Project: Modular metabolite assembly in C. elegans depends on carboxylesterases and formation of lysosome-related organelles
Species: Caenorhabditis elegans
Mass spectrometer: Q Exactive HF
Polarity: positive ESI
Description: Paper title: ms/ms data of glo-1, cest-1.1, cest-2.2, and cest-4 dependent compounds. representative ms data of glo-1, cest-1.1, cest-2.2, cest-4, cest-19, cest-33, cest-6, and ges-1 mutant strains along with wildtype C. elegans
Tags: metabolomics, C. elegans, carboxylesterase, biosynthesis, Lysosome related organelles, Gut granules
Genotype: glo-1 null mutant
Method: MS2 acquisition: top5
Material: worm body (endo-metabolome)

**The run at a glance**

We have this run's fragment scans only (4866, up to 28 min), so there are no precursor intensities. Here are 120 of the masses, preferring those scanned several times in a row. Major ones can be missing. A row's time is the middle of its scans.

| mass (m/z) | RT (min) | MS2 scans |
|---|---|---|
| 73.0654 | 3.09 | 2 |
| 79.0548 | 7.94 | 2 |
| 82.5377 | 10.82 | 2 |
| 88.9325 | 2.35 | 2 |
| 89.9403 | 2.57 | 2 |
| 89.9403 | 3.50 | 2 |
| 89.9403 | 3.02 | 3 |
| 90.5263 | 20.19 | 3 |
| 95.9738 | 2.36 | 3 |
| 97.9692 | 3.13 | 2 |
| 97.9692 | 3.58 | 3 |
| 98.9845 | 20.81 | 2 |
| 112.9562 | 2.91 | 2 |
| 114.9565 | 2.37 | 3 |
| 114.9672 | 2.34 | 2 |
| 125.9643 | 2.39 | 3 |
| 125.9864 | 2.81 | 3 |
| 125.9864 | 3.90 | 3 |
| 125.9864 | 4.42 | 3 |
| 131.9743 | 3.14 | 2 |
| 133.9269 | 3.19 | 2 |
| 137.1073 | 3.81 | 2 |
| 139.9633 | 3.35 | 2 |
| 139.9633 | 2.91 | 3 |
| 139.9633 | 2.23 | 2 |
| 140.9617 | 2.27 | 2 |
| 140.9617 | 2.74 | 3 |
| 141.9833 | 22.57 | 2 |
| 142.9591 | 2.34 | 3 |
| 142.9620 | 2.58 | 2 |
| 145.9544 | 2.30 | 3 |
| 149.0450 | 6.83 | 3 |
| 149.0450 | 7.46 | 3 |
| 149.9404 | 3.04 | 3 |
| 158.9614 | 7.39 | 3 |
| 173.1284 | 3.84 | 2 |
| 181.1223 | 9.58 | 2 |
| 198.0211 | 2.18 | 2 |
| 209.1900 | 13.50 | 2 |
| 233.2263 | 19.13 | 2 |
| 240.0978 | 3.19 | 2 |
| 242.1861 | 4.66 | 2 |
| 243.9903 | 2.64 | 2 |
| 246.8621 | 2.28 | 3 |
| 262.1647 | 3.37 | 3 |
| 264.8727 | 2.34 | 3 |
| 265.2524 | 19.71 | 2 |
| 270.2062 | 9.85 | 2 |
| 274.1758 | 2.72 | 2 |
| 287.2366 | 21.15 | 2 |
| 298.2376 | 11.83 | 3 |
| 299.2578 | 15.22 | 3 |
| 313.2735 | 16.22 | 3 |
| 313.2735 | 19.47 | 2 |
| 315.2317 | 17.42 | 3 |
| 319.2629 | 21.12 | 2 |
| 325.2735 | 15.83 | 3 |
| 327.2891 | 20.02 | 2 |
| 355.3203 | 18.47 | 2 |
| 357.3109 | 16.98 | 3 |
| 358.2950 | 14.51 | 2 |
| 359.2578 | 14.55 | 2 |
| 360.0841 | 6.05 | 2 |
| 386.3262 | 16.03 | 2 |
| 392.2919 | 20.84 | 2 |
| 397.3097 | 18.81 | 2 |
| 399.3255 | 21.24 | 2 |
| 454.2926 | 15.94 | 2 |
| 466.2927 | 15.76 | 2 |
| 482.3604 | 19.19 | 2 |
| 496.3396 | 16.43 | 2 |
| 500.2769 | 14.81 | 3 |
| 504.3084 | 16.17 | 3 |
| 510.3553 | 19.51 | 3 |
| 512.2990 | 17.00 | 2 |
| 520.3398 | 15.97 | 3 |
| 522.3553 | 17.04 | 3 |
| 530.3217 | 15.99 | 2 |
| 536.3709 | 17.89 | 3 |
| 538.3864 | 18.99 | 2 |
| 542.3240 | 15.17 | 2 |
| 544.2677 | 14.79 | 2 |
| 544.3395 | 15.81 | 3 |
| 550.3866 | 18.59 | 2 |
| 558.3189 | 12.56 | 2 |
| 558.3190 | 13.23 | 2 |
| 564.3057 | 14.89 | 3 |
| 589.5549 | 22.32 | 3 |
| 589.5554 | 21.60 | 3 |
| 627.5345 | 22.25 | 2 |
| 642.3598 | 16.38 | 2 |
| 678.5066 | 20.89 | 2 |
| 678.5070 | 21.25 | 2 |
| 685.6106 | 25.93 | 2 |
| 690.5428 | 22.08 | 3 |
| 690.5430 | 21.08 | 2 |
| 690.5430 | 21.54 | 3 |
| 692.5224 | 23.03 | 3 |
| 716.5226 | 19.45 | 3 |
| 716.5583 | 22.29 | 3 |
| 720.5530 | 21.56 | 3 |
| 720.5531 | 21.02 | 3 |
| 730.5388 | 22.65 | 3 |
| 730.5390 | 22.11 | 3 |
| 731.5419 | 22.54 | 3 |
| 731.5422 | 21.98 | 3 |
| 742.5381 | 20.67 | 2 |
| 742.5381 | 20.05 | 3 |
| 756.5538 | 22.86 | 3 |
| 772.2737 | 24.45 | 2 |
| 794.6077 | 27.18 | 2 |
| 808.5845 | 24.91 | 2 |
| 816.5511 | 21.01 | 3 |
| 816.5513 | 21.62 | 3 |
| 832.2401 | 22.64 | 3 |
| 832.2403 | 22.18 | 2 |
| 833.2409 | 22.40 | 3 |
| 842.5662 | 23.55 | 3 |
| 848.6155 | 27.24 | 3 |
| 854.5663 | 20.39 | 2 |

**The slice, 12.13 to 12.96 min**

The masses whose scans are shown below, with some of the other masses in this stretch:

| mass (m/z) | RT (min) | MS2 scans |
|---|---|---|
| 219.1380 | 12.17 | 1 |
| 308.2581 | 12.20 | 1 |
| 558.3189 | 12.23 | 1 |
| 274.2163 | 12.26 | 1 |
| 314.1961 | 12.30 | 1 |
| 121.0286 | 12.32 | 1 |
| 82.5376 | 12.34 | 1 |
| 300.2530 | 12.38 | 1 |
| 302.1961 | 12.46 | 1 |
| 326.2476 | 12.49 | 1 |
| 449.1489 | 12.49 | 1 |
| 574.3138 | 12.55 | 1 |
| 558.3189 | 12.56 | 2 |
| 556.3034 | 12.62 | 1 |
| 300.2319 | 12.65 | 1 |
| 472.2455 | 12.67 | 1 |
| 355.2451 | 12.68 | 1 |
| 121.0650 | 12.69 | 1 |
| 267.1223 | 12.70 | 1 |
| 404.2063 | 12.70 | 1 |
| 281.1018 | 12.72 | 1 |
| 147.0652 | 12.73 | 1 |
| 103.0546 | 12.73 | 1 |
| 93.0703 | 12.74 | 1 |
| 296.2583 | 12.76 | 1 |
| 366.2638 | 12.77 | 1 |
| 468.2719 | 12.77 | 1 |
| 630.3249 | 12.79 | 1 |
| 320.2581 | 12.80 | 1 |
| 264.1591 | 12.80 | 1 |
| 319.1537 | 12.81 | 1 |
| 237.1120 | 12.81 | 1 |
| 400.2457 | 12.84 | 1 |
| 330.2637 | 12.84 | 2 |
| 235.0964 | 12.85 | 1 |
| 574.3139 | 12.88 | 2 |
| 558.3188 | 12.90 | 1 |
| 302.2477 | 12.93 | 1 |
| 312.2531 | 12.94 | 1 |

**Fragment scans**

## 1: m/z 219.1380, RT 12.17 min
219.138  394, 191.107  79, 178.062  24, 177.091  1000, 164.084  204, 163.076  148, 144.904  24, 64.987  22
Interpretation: Composition C14H19O2+; not identified further.
Chance of each structure for C14H18O2 [M+H]+: 2,2,7,7-tetramethyl-3,6-dihydrofuro[3,2-g][1]benzofuran, CC1(C)Cc2ccc3c(c2O1)OC(C)(C)C3: 0.24 | 2,2-dimethyl-7-(2-methylprop-2-enoxy)-3H-1-benzofuran, C=C(C)COc1cccc2c1OC(C)(C)C2: 0.17 | other: 0.59
Peak assignments: 163.076 C10H11O2+ (loss of C4H8) | 164.084 C10H12O2+• | 177.091 C11H13O2+ (loss of C3H6) | 191.107 C12H15O2+ (loss of C2H4) | 219.138 C14H19O2+ precursor

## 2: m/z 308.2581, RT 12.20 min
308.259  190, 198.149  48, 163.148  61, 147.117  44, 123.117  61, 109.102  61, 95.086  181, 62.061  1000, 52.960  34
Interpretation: [M+H]+ of NAE 17:3, C19H33NO2 (rule-based lipid annotation).
Peak assignments: 62.061 C2H8NO+ | 95.086 C7H11+ | 109.102 C8H13+ | 123.117 C9H15+ | 147.117 C11H15+ | 163.148 C12H19+ | 198.149 C11H20NO2+ | 308.259 C19H34NO2+ precursor

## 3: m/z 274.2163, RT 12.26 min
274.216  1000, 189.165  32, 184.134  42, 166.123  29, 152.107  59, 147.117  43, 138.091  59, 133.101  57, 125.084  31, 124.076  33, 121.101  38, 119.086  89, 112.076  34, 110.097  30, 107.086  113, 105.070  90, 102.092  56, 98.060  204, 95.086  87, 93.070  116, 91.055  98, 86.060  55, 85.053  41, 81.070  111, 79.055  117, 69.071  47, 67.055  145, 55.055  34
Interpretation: Composition C18H28NO+; not identified further.
Peak assignments: 55.055 C4H7+ | 67.055 C5H7+ | 69.071 C5H9+ | 79.055 C6H7+ | 81.070 C6H9+ | 86.060 C4H8NO+ | 91.055 C7H7+ | 93.070 C7H9+ | 95.086 C7H11+ | 98.060 C5H8NO+ | 102.092 C5H12NO+ | 105.070 C8H9+ | 107.086 C8H11+ | 110.097 C7H12N+ | 112.076 C6H10NO+ | 119.086 C9H11+ | 121.101 C9H13+ | 124.076 C7H10NO+ | 133.101 C10H13+ | 138.091 C8H12NO+ | 147.117 C11H15+ | 152.107 C9H14NO+ | 166.123 C10H16NO+ | 189.165 C14H21+ (loss of C4H7NO) | 274.216 C18H28NO+ precursor

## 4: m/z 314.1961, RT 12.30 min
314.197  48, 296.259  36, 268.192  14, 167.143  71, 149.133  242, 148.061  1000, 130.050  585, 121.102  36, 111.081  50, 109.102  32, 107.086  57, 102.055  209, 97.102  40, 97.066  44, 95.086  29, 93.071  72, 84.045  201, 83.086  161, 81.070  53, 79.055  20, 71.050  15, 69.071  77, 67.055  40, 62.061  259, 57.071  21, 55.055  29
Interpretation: Composition C16H28NO5+; not identified further. Class: Carboxylic acids and derivatives.
Peak assignments: 62.061 C2H8NO+ | 69.071 C5H9+ | 81.070 C6H9+ | 83.086 C6H11+ | 84.045 C4H6NO+ | 93.071 C7H9+ | 97.066 C6H9O+ | 97.102 C7H13+ | 102.055 C4H8NO2+ | 107.086 C8H11+ | 111.081 C7H11O+ | 130.050 C5H8NO3+ | 148.061 C5H10NO4+ | 149.133 C11H17+ | 167.143 C11H19O+ | 314.197 C16H28NO5+ precursor

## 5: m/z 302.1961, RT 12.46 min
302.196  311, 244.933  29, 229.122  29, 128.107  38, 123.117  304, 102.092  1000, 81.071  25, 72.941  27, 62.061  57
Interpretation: [M+H]+ of C15H27NO5; a weak lead is CC1(C)CC(OC(=O)CCC(=O)O)CC(C)(C)N1CCO or something close to it.
Chance of each structure for C15H27NO5 [M+H]+: CC1(C)CC(OC(=O)CCC(=O)O)CC(C)(C)N1CCO: 0.38 | CC1(C)CC(O)CC(C)(C)N1CCOC(=O)CCC(=O)O: 0.05 | CCON1C(C)(C)CC(OC(=O)CCC(=O)O)CC1(C)C: 0.04 | CC(O)N1C(C)(C)CC(OC(=O)CCC(=O)O)CC1(C)C: 0.03 | other: 0.50
Peak assignments: 62.061 C2H8NO+ | 102.092 C5H12NO+ | 123.117 C9H15+ | 302.196 C15H28NO5+ precursor

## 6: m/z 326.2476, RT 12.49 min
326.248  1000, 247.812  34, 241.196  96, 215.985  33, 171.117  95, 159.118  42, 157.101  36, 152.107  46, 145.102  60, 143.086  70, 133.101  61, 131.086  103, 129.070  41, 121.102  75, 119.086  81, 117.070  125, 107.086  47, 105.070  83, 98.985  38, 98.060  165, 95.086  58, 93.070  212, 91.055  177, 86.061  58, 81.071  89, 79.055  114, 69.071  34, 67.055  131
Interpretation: Ion formula probably C22H32NO+.
Peak assignments: 67.055 C5H7+ | 69.071 C5H9+ | 79.055 C6H7+ | 81.071 C6H9+ | 86.061 C4H8NO+ | 91.055 C7H7+ | 93.070 C7H9+ | 95.086 C7H11+ | 98.060 C5H8NO+ | 105.070 C8H9+ | 107.086 C8H11+ | 117.070 C9H9+ | 119.086 C9H11+ | 121.102 C9H13+ | 129.070 C10H9+ | 131.086 C10H11+ | 133.101 C10H13+ | 143.086 C11H11+ | 145.102 C11H13+ | 152.107 C9H14NO+ | 157.101 C12H13+ | 159.118 C12H15+ | 171.117 C13H15+ | 241.196 C18H25+ (loss of C4H7NO) | 326.248 C22H32NO+ precursor

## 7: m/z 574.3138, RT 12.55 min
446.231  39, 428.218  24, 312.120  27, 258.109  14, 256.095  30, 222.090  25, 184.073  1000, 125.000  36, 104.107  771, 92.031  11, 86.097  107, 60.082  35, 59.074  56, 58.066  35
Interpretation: Ion C28H49NO9P+, likely [M+H]+ of C28H48NO9P; structure open.
Peak assignments: 86.097 C5H12N+ | 104.107 C5H14NO+ | 184.073 C5H15NO4P+

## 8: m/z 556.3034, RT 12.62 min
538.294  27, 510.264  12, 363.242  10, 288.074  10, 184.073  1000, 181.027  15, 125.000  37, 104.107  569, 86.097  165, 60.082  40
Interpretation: Elutes with scan 7, and the two masses fit one molecule, C28H48NO9P, as [M+H]+ there and [M+H-H2O]+ here. So this ion is probably C28H47NO8P+.
Peak assignments: 86.097 C5H12N+ | 104.107 C5H14NO+ | 184.073 C5H15NO4P+

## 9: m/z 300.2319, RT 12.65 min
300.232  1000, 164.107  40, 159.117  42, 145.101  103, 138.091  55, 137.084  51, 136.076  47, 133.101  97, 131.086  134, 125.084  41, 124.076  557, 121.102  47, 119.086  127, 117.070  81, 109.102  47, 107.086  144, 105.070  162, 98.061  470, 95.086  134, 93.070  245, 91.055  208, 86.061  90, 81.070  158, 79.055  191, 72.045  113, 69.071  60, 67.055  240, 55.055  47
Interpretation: Composition C20H30NO+; not identified further.
Peak assignments: 55.055 C4H7+ | 67.055 C5H7+ | 69.071 C5H9+ | 72.045 C3H6NO+ | 79.055 C6H7+ | 81.070 C6H9+ | 86.061 C4H8NO+ | 91.055 C7H7+ | 93.070 C7H9+ | 95.086 C7H11+ | 98.061 C5H8NO+ | 105.070 C8H9+ | 107.086 C8H11+ | 109.102 C8H13+ | 117.070 C9H9+ | 119.086 C9H11+ | 121.102 C9H13+ | 124.076 C7H10NO+ | 131.086 C10H11+ | 133.101 C10H13+ | 136.076 C8H10NO+ | 138.091 C8H12NO+ | 145.101 C11H13+ | 159.117 C12H15+ | 164.107 C10H14NO+ | 300.232 C20H30NO+ precursor

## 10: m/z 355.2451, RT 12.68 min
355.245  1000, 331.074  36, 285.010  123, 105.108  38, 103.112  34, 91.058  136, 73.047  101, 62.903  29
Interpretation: Reads as siloxane background ion.

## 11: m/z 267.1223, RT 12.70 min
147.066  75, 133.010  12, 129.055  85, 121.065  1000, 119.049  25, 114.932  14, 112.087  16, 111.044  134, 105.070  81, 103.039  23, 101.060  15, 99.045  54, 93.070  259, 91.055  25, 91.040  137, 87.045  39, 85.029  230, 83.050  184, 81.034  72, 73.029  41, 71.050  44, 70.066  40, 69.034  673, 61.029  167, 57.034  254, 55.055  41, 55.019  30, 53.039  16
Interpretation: Composition C14H19O5+; not identified further.
Chance of each structure for C14H20O6 [M+H-H2O]+: Cc1ccc(C2OC(CO)C(O)C(C(O)CO)O2)cc1: 0.05 | Cc1ccc(C2OCC(O)C(C(O)C(O)CO)O2)cc1: 0.05 | other: 0.90
Peak assignments: 55.055 C4H7+ | 57.034 C3H5O+ | 61.029 C2H5O2+ | 69.034 C4H5O+ | 71.050 C4H7O+ | 73.029 C3H5O2+ | 81.034 C5H5O+ | 83.050 C5H7O+ | 85.029 C4H5O2+ | 91.040 C3H7O3+ | 93.070 C7H9+ | 99.045 C5H7O2+ | 105.070 C8H9+ | 111.044 C6H7O2+ | 121.065 C8H9O+ | 129.055 C6H9O3+ | 147.066 C6H11O4+

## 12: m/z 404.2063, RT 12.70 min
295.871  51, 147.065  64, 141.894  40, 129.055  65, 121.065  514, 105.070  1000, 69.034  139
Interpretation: Ion C22H30NO6+, likely [M+NH4]+ of C22H26O6; structure open.
Chance of each structure for C22H26O6 [M+NH4]+: Cc1ccc(C2OC3COC(c4ccc(C)cc4)OC3C(C(O)CO)O2)cc1: 0.28 | Cc1ccc(C2OCC(C(O)C(O)C3COC(c4ccc(C)cc4)O3)O2)cc1: 0.09 | Cc1ccccc1C1OC2COC(c3ccccc3C)OC2C(C(O)CO)O1: 0.04 | Cc1ccc(C2OCC(C3OC(c4ccc(C)cc4)OC3C(O)CO)O2)cc1: 0.03 | other: 0.56
Peak assignments: 69.034 C4H5O+ | 105.070 C8H9+ | 121.065 C8H9O+ | 129.055 C6H9O3+ | 147.065 C6H11O4+

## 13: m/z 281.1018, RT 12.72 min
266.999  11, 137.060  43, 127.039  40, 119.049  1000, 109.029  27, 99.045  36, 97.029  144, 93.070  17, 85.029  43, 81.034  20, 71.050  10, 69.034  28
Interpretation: Composition C14H17O6+; not identified further.
Peak assignments: 85.029 C4H5O2+ | 97.029 C5H5O2+ | 119.049 C8H7O+ | 127.039 C6H7O3+ | 137.060 C8H9O2+

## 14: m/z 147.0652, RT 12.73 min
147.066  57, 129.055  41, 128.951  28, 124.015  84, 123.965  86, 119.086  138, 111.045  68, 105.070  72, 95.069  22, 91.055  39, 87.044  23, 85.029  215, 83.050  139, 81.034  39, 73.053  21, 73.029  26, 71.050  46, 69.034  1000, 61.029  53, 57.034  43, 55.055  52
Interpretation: Composition C6H11O4+; not identified further. Class: Organooxygen compounds.
Peak assignments: 55.055 C4H7+ (loss of C2H4O4) | 57.034 C3H5O+ (loss of C3H6O3) | 61.029 C2H5O2+ (loss of C4H6O2) | 69.034 C4H5O+ (loss of C2H6O3) | 71.050 C4H7O+ (loss of C2H4O3) | 83.050 C5H7O+ (loss of CH2O2 + H2O) | 85.029 C4H5O2+ (loss of C2H6O2) | 111.045 C6H7O2+ (loss of 2 H2O) | 129.055 C6H9O3+ (loss of H2O) | 147.066 C6H11O4+ precursor

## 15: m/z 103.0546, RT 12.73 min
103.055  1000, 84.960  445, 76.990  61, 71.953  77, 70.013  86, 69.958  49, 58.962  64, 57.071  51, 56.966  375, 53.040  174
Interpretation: Ion formula probably C8H7+. Another ion of the same compound would help confirm this.

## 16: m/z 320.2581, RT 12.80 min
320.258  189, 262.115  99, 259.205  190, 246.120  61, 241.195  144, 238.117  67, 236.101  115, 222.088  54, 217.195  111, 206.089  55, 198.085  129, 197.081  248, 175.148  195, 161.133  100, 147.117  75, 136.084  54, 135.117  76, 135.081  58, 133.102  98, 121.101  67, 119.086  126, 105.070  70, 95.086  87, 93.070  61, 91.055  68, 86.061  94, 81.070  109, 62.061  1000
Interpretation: [M+H]+ of NAE 18:4, C20H33NO2 (rule-based lipid annotation). Double-bond position and branching are not determined.
Peak assignments: 62.061 C2H8NO+ | 81.070 C6H9+ | 86.061 C4H8NO+ | 91.055 C7H7+ | 93.070 C7H9+ | 95.086 C7H11+ | 105.070 C8H9+ | 119.086 C9H11+ | 121.101 C9H13+ | 133.102 C10H13+ | 135.081 C9H11O+ | 135.117 C10H15+ | 147.117 C11H15+ | 161.133 C12H17+ | 175.148 C13H19+ | 217.195 C16H25+ | 320.258 C20H34NO2+ precursor

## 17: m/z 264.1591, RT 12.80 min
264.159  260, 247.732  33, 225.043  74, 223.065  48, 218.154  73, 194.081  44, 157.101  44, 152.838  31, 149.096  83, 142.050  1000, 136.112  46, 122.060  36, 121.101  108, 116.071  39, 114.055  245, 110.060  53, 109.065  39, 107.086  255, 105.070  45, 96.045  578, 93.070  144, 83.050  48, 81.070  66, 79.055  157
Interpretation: Composition C15H22NO3+; not identified further. Class: Carboxylic acids and derivatives.
Peak assignments: 79.055 C6H7+ | 81.070 C6H9+ | 83.050 C5H7O+ | 93.070 C7H9+ | 96.045 C5H6NO+ | 105.070 C8H9+ | 107.086 C8H11+ | 110.060 C6H8NO+ | 114.055 C5H8NO2+ | 121.101 C9H13+ | 136.112 C9H14N+ | 142.050 C6H8NO3+ | 149.096 C10H13O+ | 157.101 C12H13+ | 218.154 C14H20NO+ (loss of CH2O2) | 264.159 C15H22NO3+ precursor

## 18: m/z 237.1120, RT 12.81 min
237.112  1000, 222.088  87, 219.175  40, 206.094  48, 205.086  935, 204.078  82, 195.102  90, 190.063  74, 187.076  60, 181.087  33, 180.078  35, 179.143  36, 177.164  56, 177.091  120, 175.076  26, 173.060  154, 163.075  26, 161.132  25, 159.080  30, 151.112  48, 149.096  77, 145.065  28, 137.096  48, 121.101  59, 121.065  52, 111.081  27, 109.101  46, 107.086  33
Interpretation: Composition C13H17O4+; not identified further. Class: Benzopyrans.
Peak assignments: 109.101 C8H13+ | 121.065 C8H9O+ | 121.101 C9H13+ | 137.096 C9H13O+ | 149.096 C10H13O+ (loss of C3H4O3) | 151.112 C10H15O+ (loss of C3H2O3) | 173.060 C11H9O2+ | 177.091 C11H13O2+ (loss of C2H4O2) | 187.076 C12H11O2+ | 195.102 C11H15O3+ (loss of C2H2O) | 205.086 C12H13O3+ (loss of CH4O) | 237.112 C13H17O4+ precursor

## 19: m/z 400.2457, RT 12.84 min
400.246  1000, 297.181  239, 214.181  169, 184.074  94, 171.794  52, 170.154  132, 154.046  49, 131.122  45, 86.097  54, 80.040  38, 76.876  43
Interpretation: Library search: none. No confident formula. Small ions: 170.154 C10H20NO+, 86.097 C5H12N+.

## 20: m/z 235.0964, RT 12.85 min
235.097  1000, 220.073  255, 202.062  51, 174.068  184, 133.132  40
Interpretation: Ion C13H15O4+, likely [M+H]+ of C13H14O4; structure open.
Peak assignments: 174.068 C11H10O2+• | 220.073 C12H12O4+• | 235.097 C13H15O4+ precursor

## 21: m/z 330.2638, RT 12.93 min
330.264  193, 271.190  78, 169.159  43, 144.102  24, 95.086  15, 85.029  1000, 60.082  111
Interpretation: CAR 11:0, C18H35NO4, [M+H]+; acylcarnitine by its class-specific fragments.
Peak assignments: 60.082 C3H10N+ | 85.029 C4H5O2+ | 169.159 C11H21O+ | 330.264 C18H36NO4+ precursor

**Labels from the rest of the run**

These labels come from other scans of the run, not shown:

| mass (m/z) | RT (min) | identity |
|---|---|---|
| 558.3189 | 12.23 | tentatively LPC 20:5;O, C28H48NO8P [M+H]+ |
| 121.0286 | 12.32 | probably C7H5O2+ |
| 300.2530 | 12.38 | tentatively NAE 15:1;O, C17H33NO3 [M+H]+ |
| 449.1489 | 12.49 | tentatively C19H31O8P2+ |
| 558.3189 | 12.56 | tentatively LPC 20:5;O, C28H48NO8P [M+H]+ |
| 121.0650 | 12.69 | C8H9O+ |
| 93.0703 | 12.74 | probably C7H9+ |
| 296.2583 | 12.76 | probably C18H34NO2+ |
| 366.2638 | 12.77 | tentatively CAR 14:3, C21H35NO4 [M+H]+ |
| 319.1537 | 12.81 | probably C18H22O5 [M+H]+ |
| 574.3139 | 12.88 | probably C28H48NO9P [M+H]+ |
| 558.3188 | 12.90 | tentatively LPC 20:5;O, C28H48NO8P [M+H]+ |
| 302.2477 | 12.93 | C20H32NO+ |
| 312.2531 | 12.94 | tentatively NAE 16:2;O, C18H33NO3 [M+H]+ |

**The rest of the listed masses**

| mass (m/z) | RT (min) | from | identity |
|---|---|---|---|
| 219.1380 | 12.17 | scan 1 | C14H19O2+ |
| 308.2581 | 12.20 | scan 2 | NAE 17:3, C19H33NO2 [M+H]+ |
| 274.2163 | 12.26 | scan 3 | C18H28NO+ |
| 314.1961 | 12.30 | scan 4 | C16H28NO5+ |
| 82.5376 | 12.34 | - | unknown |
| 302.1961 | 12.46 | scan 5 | tentatively CC1(C)CC(OC(=O)CCC(=O)O)CC(C)(C)N1CCO or an isomer, C15H27NO5 [M+H]+, usually a lab contaminant |
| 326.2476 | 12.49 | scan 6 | tentatively C22H32NO+ |
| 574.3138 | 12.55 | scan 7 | probably C28H48NO9P [M+H]+ |
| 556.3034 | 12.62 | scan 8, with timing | probably [M+H-H2O]+ of the molecule that gives 574.3138 (C28H48NO9P) |
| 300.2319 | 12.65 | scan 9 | C20H30NO+ |
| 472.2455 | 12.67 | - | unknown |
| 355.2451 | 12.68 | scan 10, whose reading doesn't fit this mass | unknown |
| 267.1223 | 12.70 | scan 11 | C14H19O5+ |
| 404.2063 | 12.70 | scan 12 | probably C22H26O6 [M+NH4]+ |
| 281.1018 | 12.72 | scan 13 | C14H17O6+ |
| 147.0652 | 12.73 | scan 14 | C6H11O4+ |
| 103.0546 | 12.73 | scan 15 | tentatively C8H7+ |
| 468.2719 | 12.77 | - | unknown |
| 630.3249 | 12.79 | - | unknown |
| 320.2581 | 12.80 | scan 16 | NAE 18:4, C20H33NO2 [M+H]+ |
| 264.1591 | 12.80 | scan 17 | C15H22NO3+ |
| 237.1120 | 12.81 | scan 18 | C13H17O4+ |
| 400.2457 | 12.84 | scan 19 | unknown |
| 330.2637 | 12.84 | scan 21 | CAR 11:0, C18H35NO4 [M+H]+ |
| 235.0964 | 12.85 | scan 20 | probably C13H14O4 [M+H]+ |

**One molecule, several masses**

- At 12.55 min, 2 masses probably come from one molecule, C28H48NO9P: 574.3138 [M+H]+ and 556.3034 [M+H-H2O]+.